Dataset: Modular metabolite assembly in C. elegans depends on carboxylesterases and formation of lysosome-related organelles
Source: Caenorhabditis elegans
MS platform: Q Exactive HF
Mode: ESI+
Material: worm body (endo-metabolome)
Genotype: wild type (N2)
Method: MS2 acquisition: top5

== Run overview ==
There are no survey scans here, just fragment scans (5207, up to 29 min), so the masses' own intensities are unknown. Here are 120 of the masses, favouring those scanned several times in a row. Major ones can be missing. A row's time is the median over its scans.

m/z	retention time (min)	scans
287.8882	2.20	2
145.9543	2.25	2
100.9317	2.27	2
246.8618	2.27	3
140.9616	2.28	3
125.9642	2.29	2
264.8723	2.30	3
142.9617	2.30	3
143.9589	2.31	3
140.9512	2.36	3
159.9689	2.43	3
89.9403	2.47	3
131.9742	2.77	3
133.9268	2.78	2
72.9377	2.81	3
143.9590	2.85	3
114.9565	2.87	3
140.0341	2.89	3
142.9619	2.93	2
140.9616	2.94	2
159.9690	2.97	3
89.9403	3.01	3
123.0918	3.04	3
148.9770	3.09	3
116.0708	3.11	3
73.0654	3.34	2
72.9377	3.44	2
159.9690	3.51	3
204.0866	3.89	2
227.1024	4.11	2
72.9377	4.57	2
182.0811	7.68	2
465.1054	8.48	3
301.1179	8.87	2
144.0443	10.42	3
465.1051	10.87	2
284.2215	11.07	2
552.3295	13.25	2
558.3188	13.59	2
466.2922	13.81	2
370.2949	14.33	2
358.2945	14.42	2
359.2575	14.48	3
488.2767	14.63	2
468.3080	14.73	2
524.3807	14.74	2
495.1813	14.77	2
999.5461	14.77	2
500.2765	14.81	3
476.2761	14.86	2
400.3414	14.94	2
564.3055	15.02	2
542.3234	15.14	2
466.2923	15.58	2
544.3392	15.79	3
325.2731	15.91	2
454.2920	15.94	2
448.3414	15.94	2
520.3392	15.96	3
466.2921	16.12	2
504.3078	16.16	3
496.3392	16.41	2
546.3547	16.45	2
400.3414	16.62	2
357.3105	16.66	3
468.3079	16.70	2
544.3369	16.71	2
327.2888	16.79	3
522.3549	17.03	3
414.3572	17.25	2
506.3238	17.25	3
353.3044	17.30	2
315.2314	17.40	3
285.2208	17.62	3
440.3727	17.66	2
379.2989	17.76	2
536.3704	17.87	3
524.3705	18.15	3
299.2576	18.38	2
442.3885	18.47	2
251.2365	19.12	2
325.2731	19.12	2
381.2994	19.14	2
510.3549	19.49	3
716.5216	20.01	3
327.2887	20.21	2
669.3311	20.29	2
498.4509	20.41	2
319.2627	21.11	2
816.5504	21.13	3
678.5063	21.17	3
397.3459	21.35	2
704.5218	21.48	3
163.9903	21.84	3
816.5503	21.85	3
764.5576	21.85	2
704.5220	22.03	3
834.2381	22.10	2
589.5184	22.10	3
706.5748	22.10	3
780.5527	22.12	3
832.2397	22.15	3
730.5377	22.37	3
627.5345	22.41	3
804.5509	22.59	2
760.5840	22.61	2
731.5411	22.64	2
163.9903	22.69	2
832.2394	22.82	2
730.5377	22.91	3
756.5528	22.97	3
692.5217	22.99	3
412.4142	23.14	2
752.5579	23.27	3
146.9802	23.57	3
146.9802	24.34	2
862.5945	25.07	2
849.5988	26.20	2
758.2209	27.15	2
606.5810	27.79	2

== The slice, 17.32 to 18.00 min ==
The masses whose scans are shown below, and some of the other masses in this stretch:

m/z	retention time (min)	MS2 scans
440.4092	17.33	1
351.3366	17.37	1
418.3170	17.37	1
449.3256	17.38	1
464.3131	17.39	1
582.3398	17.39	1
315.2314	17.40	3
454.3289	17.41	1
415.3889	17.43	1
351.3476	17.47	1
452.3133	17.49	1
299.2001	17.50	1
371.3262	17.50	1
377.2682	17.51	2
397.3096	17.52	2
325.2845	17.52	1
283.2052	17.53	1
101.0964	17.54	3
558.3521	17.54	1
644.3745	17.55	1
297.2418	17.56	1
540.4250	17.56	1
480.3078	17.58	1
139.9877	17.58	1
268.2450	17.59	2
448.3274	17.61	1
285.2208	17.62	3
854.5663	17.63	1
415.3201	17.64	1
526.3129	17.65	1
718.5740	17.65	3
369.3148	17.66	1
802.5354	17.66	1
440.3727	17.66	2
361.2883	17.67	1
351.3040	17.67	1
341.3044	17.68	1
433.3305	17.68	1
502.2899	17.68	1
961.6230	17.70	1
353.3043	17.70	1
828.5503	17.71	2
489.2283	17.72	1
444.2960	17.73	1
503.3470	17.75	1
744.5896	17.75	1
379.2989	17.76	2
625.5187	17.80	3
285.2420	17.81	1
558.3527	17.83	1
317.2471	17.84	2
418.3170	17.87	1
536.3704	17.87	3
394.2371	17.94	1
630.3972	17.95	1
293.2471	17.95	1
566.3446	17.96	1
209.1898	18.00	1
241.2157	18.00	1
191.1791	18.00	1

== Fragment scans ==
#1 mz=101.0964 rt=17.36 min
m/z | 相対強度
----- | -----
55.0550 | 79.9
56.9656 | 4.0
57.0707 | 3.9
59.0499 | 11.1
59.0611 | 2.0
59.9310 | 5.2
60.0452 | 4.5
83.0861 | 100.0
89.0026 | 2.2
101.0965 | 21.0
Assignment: Likely formula C6H12O ([M+H]+, ion C6H13O+).
Peak assignments:
- 101.0965: C6H13O+ precursor
- 83.0861: C6H11+ (H2O lost)
- 59.0499: C3H7O+ (C3H6 lost)
- 55.0550: C4H7+ (C2H6O lost)
Ranked candidates for C6H12O [M+H]+:
- Ethyl isopropyl ketone, CCC(=O)C(C)C 0.12
- Methyl isobutyl ketone, CC(=O)CC(C)C 0.03
- none of these 0.85

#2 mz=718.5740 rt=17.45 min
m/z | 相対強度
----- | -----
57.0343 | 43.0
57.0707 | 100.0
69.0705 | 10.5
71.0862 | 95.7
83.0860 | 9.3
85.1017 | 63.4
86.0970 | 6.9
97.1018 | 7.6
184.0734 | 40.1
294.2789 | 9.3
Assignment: Likely formula C40H80NO7P ([M+H]+, ion C40H81NO7P+).
Peak assignments:
- 184.0734: C5H15NO4P+
- 97.1018: C7H13+
- 86.0970: C5H12N+
- 85.1017: C6H13+
- 83.0860: C6H11+
- 71.0862: C5H11+
- 69.0705: C5H9+
- 57.0707: C4H9+
- 57.0343: C3H5O+

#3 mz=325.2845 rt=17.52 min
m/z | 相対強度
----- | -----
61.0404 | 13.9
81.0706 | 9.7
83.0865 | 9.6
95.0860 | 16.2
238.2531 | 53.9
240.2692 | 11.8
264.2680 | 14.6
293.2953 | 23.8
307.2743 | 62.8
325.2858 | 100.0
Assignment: The ion is C19H37N2O2+.
Peak assignments:
- 325.2858: C19H37N2O2+ precursor
- 240.2692: C16H34N+ (C3H3NO2 lost)
- 238.2531: C16H32N+ (C3H5NO2 lost)
- 95.0860: C7H11+
- 83.0865: C6H11+
- 81.0706: C6H9+

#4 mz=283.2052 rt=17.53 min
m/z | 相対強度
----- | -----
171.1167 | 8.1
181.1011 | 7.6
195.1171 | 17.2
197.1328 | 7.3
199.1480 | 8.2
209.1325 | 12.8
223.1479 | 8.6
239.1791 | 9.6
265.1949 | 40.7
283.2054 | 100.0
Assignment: The ion is C20H27O+.
Peak assignments:
- 283.2054: C20H27O+ precursor
- 223.1479: C17H19+ (C3H8O lost)
- 209.1325: C16H17+ (C4H10O lost)
- 199.1480: C15H19+ (C5H8O lost)
- 197.1328: C15H17+ (C5H10O lost)
- 195.1171: C15H15+ (C5H12O lost)
- 181.1011: C14H13+ (C6H14O lost)
- 171.1167: C13H15+ (C7H12O lost)

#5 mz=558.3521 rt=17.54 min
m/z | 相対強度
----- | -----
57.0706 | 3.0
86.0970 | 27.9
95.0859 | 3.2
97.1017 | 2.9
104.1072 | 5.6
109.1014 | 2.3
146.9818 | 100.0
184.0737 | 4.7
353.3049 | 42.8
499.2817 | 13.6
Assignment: Likely formula C27H54NO7P ([M+Na]+, ion C27H54NNaO7P+).
Peak assignments:
- 499.2817: C24H45NaO7P+ (C3H9N lost)
- 353.3049: C20H42NaO3+
- 146.9818: C2H5NaO4P+
- 104.1072: C5H14NO+
- 86.0970: C5H12N+

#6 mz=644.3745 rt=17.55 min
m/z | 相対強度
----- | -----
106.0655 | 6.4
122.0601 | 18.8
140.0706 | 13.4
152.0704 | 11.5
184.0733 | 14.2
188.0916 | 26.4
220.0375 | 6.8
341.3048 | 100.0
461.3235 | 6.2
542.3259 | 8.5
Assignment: Likely formula C29H58NO12P ([M+H]+, ion C29H59NO12P+).

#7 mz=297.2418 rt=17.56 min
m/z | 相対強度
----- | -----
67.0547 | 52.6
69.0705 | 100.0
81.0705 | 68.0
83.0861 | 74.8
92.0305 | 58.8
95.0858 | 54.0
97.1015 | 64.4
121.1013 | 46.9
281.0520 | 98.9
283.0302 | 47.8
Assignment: The ion is C18H33O3+.
Peak assignments:
- 121.1013: C9H13+ (C9H20O3 lost)
- 97.1015: C7H13+
- 95.0858: C7H11+
- 83.0861: C6H11+
- 81.0705: C6H9+
- 69.0705: C5H9+
- 67.0547: C5H7+

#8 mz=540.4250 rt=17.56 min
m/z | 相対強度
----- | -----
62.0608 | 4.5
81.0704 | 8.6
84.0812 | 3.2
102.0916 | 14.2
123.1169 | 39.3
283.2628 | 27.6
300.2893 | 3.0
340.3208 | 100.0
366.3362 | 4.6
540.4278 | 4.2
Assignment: Likely formula C31H57NO6 ([M+H]+, ion C31H58NO6+).

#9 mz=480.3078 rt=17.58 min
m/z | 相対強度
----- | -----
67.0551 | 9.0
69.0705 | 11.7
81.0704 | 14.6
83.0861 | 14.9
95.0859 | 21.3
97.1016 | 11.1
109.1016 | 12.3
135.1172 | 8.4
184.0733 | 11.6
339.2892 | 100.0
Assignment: The ion is C23H47NO7P+.

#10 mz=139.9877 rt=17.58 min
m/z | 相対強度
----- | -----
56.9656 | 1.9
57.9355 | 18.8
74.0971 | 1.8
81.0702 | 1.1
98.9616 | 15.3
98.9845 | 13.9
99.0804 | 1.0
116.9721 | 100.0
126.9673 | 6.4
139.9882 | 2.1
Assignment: Likely inorganic or metal-containing ion.

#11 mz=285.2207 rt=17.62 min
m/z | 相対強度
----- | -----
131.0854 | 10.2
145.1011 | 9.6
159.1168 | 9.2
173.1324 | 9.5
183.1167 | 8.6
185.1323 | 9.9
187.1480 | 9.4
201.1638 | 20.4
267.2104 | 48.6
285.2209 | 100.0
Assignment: The ion is C20H29O+. Class: Fatty Acyls.
Peak assignments:
- 285.2209: C20H29O+ precursor
- 201.1638: C15H21+ (C5H8O lost)
- 187.1480: C14H19+ (C6H10O lost)
- 185.1323: C14H17+ (C6H12O lost)
- 183.1167: C14H15+ (C6H14O lost)
- 173.1324: C13H17+ (C7H12O lost)
- 159.1168: C12H15+ (C8H14O lost)
- 145.1011: C11H13+ (C9H16O lost)
- 131.0854: C10H11+ (C10H18O lost)

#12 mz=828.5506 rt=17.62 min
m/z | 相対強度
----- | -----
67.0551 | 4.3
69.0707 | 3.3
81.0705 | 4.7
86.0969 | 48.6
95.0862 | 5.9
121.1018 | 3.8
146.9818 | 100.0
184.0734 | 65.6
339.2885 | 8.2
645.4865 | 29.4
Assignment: Likely formula C46H80NO8P ([M+Na]+, ion C46H80NNaO8P+).
Peak assignments:
- 339.2885: C19H40NaO3+
- 146.9818: C2H5NaO4P+
- 95.0862: C7H11+
- 86.0969: C5H12N+
- 81.0705: C6H9+
- 67.0551: C5H7+

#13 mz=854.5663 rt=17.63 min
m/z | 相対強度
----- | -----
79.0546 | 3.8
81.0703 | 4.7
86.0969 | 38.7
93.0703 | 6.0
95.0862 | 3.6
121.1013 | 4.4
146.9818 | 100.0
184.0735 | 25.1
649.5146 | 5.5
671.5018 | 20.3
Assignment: Likely formula C48H82NO8P ([M+Na]+, ion C48H82NNaO8P+).
Peak assignments:
- 146.9818: C2H5NaO4P+
- 121.1013: C9H13+
- 93.0703: C7H9+
- 86.0969: C5H12N+
- 81.0703: C6H9+

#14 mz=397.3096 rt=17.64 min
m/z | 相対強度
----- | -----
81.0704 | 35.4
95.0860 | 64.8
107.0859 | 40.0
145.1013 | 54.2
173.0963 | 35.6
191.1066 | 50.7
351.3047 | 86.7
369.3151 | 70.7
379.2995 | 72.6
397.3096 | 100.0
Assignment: The ion is C27H41O2+.
Peak assignments:
- 397.3096: C27H41O2+ precursor
- 379.2995: C27H39O+ (H2O lost)
- 351.3047: C26H39+ (CH2O2 lost)
- 191.1066: C12H15O2+
- 173.0963: C12H13O+
- 145.1013: C11H13+
- 107.0859: C8H11+
- 95.0860: C7H11+
- 81.0704: C6H9+

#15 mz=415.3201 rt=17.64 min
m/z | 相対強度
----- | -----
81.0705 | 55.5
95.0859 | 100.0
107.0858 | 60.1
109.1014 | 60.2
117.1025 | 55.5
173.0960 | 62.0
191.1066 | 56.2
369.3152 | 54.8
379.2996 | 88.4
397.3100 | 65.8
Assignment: The ion is C27H43O3+.
Peak assignments:
- 379.2996: C27H39O+ (2 H2O lost)
- 369.3152: C26H41O+ (CH2O2 lost)
- 191.1066: C12H15O2+
- 173.0960: C12H13O+
- 109.1014: C8H13+
- 107.0858: C8H11+
- 95.0859: C7H11+
- 81.0705: C6H9+

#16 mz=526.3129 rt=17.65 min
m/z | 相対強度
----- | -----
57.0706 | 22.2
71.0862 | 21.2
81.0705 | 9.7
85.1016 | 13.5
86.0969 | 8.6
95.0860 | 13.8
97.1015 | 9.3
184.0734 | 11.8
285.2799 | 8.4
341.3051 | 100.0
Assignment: Probably LPS 18:0, C24H48NO9P, as [M+H]+.
Peak assignments:
- 341.3051: C21H41O3+ (C3H8NO6P lost)
- 285.2799: C18H37O2+
- 184.0734: C5H15NO4P+
- 97.1015: C7H13+
- 95.0860: C7H11+
- 86.0969: C5H12N+
- 85.1016: C6H13+
- 81.0705: C6H9+
- 71.0862: C5H11+
- 57.0706: C4H9+

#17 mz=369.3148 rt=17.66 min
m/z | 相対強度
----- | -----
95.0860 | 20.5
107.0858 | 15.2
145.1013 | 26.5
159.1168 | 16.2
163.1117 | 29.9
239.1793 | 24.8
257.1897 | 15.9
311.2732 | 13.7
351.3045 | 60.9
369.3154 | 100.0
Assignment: The ion is C26H41O+.
Peak assignments:
- 369.3154: C26H41O+ precursor
- 239.1793: C18H23+ (C8H18O lost)
- 163.1117: C11H15O+
- 159.1168: C12H15+
- 145.1013: C11H13+
- 107.0858: C8H11+
- 95.0860: C7H11+

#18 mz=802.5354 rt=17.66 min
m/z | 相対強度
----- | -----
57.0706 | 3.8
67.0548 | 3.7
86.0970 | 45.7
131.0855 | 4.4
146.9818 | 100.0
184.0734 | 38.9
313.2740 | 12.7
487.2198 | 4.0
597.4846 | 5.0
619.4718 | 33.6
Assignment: Probably PC 36:5, C44H78NO8P, as [M+Na]+.
Peak assignments:
- 313.2740: C19H37O3+
- 146.9818: C2H5NaO4P+
- 131.0855: C10H11+
- 86.0970: C5H12N+

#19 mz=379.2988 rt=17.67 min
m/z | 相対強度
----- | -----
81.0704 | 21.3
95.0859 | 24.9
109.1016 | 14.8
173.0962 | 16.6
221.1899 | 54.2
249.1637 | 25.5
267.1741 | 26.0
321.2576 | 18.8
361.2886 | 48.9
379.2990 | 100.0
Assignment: The ion is C27H39O+.
Peak assignments:
- 379.2990: C27H39O+ precursor
- 249.1637: C19H21+ (C8H18O lost)
- 221.1899: C15H25O+ (C12H14 lost)
- 173.0962: C12H13O+
- 109.1016: C8H13+
- 95.0859: C7H11+
- 81.0704: C6H9+

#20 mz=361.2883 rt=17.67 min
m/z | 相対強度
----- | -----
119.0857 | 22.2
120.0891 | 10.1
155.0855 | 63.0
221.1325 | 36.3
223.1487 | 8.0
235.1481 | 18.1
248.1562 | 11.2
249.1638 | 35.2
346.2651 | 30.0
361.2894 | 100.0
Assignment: Best ion formula, uncertain: C27H37+.
Peak assignments:
- 361.2894: C27H37+ precursor
- 249.1638: C19H21+ (C8H16 lost)
- 248.1562: C19H20+•
- 235.1481: C18H19+ (C9H18 lost)
- 223.1487: C17H19+ (C10H18 lost)
- 221.1325: C17H17+ (C10H20 lost)
- 155.0855: C12H11+
- 119.0857: C9H11+

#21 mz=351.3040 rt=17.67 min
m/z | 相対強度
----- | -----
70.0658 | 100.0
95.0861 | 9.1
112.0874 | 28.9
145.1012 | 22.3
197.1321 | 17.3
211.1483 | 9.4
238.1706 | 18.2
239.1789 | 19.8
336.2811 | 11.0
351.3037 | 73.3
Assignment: Fragments with one fitting formula: 145.1012 C11H13+, 112.0874 C5H10N3+, 95.0861 C7H11+, 70.0658 C4H8N+. Possible markers: 70.0658 (proline immonium). No formula scored well. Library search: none.

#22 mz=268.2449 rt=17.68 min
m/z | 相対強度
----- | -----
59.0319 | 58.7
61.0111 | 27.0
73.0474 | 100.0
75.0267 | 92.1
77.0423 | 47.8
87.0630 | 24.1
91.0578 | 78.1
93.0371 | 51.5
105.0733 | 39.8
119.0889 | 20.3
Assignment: No formula scored well. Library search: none.

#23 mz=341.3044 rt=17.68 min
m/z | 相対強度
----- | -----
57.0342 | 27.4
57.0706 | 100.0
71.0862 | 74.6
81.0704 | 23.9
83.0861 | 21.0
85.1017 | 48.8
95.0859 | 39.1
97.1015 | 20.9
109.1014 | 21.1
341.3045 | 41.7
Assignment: The ion is C21H41O3+. May be an in-source fragment.
Peak assignments:
- 341.3045: C21H41O3+ precursor
- 109.1014: C8H13+
- 97.1015: C7H13+
- 95.0859: C7H11+
- 85.1017: C6H13+
- 83.0861: C6H11+
- 81.0704: C6H9+
- 71.0862: C5H11+
- 57.0706: C4H9+
- 57.0342: C3H5O+

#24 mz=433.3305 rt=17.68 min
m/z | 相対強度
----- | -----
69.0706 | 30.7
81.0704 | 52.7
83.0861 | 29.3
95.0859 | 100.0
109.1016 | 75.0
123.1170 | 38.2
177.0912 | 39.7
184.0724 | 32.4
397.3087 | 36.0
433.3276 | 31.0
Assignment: Level 4: C27H45O4+.
Peak assignments:
- 433.3276: C27H45O4+ precursor
- 177.0912: C11H13O2+
- 123.1170: C9H15+
- 109.1016: C8H13+
- 95.0859: C7H11+
- 83.0861: C6H11+
- 81.0704: C6H9+
- 69.0706: C5H9+

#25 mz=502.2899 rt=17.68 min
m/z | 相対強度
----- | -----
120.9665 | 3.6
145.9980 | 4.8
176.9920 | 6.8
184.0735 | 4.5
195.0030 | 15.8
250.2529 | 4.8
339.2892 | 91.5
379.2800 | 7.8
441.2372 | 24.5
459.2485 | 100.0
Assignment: C23H46NO7P, seen as [M+Na]+: LPE 18:1.
Peak assignments:
- 459.2485: C21H41NaO7P+ (C2H5N lost)
- 339.2892: C19H40NaO3+ (C4H6NO4P lost)
- 195.0030: C3H9NaO6P+
- 176.9920: C3H7NaO5P+
- 145.9980: C2H6NNaO3P+

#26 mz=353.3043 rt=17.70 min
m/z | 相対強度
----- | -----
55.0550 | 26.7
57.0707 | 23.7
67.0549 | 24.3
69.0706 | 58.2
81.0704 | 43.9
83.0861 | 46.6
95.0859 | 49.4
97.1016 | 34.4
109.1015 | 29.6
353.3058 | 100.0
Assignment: The ion is C22H41O3+.
Peak assignments:
- 353.3058: C22H41O3+ precursor
- 109.1015: C8H13+
- 97.1016: C7H13+
- 95.0859: C7H11+
- 83.0861: C6H11+
- 81.0704: C6H9+
- 69.0706: C5H9+
- 67.0549: C5H7+
- 57.0707: C4H9+
- 55.0550: C4H7+

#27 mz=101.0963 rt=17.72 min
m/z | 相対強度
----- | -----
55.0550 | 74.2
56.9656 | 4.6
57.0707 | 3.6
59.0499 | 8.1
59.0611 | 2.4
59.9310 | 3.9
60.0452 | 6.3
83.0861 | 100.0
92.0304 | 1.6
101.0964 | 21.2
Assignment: Likely formula C6H12O ([M+H]+, ion C6H13O+).
Peak assignments:
- 101.0964: C6H13O+ precursor
- 83.0861: C6H11+ (H2O lost)
- 59.0499: C3H7O+ (C3H6 lost)
- 55.0550: C4H7+ (C2H6O lost)
Ranked candidates for C6H12O [M+H]+:
- Ethyl isopropyl ketone, CCC(=O)C(C)C 0.12
- Methyl isobutyl ketone, CC(=O)CC(C)C 0.03
- none of these 0.85

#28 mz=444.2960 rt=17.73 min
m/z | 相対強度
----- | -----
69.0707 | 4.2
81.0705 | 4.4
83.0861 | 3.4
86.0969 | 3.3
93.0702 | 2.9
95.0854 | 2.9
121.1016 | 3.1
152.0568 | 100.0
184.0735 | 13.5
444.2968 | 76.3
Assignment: Formula candidates: C24H46NO2S2+ 0.63. The first would be C24H45NO2S2 as [M+H]+. Assuming C24H46NO2S2+: peaks explained: 152.0568 C5H14NS2+, 81.0705 C6H9+, 69.0707 C5H9+. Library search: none.

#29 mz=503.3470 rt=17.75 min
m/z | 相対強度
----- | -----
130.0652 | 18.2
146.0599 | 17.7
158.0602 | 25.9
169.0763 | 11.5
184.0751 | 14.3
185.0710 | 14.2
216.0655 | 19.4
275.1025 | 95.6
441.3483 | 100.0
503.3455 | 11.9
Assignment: Fragments with one fitting formula: 158.0602 C10H8NO+, 130.0652 C9H8N+. Possible markers: 130.0652 (indole methylene). No formula scored well. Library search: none.

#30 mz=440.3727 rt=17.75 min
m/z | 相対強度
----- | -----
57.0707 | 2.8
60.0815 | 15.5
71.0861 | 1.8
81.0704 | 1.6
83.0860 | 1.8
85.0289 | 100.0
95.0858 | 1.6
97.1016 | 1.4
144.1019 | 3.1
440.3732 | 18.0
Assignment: acylcarnitine; CAR 19:1; C26H49NO4; [M+H]+.
Peak assignments:
- 440.3732: C26H50NO4+ precursor
- 85.0289: C4H5O2+
- 60.0815: C3H10N+

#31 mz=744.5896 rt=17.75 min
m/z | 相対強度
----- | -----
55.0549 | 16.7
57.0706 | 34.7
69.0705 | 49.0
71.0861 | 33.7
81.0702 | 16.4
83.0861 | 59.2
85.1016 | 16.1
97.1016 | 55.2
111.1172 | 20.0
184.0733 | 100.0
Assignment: The ion is C42H83NO7P+. Class: Glycerophospholipids.
Peak assignments:
- 184.0733: C5H15NO4P+
- 111.1172: C8H15+
- 97.1016: C7H13+
- 85.1016: C6H13+
- 83.0861: C6H11+
- 81.0702: C6H9+
- 71.0861: C5H11+
- 69.0705: C5H9+
- 57.0706: C4H9+
- 55.0549: C4H7+

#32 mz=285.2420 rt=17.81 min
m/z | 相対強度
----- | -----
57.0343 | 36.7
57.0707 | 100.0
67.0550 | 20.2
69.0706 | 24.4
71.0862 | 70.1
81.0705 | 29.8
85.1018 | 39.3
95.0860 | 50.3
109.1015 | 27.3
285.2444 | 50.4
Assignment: Likely formula C17H34O4 ([M+H-H2O]+, ion C17H33O3+).
Peak assignments:
- 285.2444: C17H33O3+ precursor
- 109.1015: C8H13+ (C9H20O3 lost)
- 95.0860: C7H11+ (C10H22O3 lost)
- 85.1018: C6H13+
- 81.0705: C6H9+
- 71.0862: C5H11+
- 69.0706: C5H9+
- 67.0550: C5H7+
- 57.0707: C4H9+
- 57.0343: C3H5O+

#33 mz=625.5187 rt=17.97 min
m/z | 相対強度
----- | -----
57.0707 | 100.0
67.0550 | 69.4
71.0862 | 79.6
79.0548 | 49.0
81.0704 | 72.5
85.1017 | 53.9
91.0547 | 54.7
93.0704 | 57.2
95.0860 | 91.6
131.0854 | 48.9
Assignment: Likely formula C41H70O5 ([M+H-H2O]+, ion C41H69O4+).
Peak assignments:
- 131.0854: C10H11+
- 95.0860: C7H11+
- 93.0704: C7H9+
- 91.0547: C7H7+
- 85.1017: C6H13+
- 81.0704: C6H9+
- 79.0548: C6H7+
- 71.0862: C5H11+
- 67.0550: C5H7+
- 57.0707: C4H9+

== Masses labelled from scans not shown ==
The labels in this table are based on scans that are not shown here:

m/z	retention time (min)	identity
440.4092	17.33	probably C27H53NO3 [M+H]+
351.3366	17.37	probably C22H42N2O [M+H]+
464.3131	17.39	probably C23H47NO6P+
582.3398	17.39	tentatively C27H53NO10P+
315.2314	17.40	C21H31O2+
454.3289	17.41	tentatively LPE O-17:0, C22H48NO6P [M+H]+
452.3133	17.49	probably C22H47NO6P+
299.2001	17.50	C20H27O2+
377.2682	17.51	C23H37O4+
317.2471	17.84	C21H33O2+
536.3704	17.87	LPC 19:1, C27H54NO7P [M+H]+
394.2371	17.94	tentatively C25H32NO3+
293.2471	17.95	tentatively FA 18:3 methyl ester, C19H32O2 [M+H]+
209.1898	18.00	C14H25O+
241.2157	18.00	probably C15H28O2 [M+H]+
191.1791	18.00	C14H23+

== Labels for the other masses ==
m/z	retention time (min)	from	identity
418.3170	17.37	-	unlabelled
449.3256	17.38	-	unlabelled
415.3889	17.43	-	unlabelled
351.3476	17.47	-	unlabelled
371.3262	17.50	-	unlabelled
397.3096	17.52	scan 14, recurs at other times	C27H41O2+ (perhaps background, or a peak's tail)
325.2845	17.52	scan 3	C19H37N2O2+
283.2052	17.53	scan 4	C20H27O+
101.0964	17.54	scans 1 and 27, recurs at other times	probably C6H12O [M+H]+ (perhaps background, or a peak's tail)
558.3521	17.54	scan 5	probably C27H54NO7P [M+Na]+
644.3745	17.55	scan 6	probably C29H58NO12P [M+H]+
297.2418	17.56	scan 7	C18H33O3+
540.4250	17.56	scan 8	probably C31H57NO6 [M+H]+
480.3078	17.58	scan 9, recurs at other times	probably C23H47NO7P+ (perhaps background, or a peak's tail)
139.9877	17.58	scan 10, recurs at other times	probably an inorganic or metal-containing ion (perhaps background, or a peak's tail)
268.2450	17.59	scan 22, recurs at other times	unlabelled (perhaps background, or a peak's tail)
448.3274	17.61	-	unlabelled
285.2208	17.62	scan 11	C20H29O+
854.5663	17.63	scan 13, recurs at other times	probably C48H82NO8P [M+Na]+ (perhaps background, or a peak's tail)
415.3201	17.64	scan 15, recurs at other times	C27H43O3+ (perhaps background, or a peak's tail)
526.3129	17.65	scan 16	likely LPS 18:0, C24H48NO9P [M+H]+
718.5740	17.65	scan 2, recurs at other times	probably C40H80NO7P [M+H]+ (perhaps background, or a peak's tail)
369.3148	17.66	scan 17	C26H41O+
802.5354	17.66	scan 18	likely PC 36:5, C44H78NO8P [M+Na]+
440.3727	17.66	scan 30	CAR 19:1, C26H49NO4 [M+H]+
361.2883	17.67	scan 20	tentatively C27H37+
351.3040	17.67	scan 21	unlabelled
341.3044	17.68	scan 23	C21H41O3+
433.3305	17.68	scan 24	C27H45O4+
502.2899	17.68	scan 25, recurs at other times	putatively LPE 18:1, C23H46NO7P [M+Na]+ (perhaps background, or a peak's tail)
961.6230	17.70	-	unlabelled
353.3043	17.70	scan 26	C22H41O3+
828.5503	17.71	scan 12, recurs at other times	probably C46H80NO8P [M+Na]+ (perhaps background, or a peak's tail)
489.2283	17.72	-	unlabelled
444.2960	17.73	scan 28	unlabelled
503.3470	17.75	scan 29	unlabelled
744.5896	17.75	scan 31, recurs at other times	C42H83NO7P+ (perhaps background, or a peak's tail)
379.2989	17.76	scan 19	C27H39O+
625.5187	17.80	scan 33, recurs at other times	probably C41H70O5 [M+H-H2O]+ (perhaps background, or a peak's tail)
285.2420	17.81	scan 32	probably C17H34O4 [M+H-H2O]+
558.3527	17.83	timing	probably [M+Na]+ of the molecule that gives 536.3704 (LPC 19:1)
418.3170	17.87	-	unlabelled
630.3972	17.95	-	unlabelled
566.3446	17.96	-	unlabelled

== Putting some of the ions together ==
- At 17.87 min, 2 masses probably come from one molecule, LPC 19:1 (C27H54NO7P): 536.3704 [M+H]+ and 558.3527 [M+Na]+.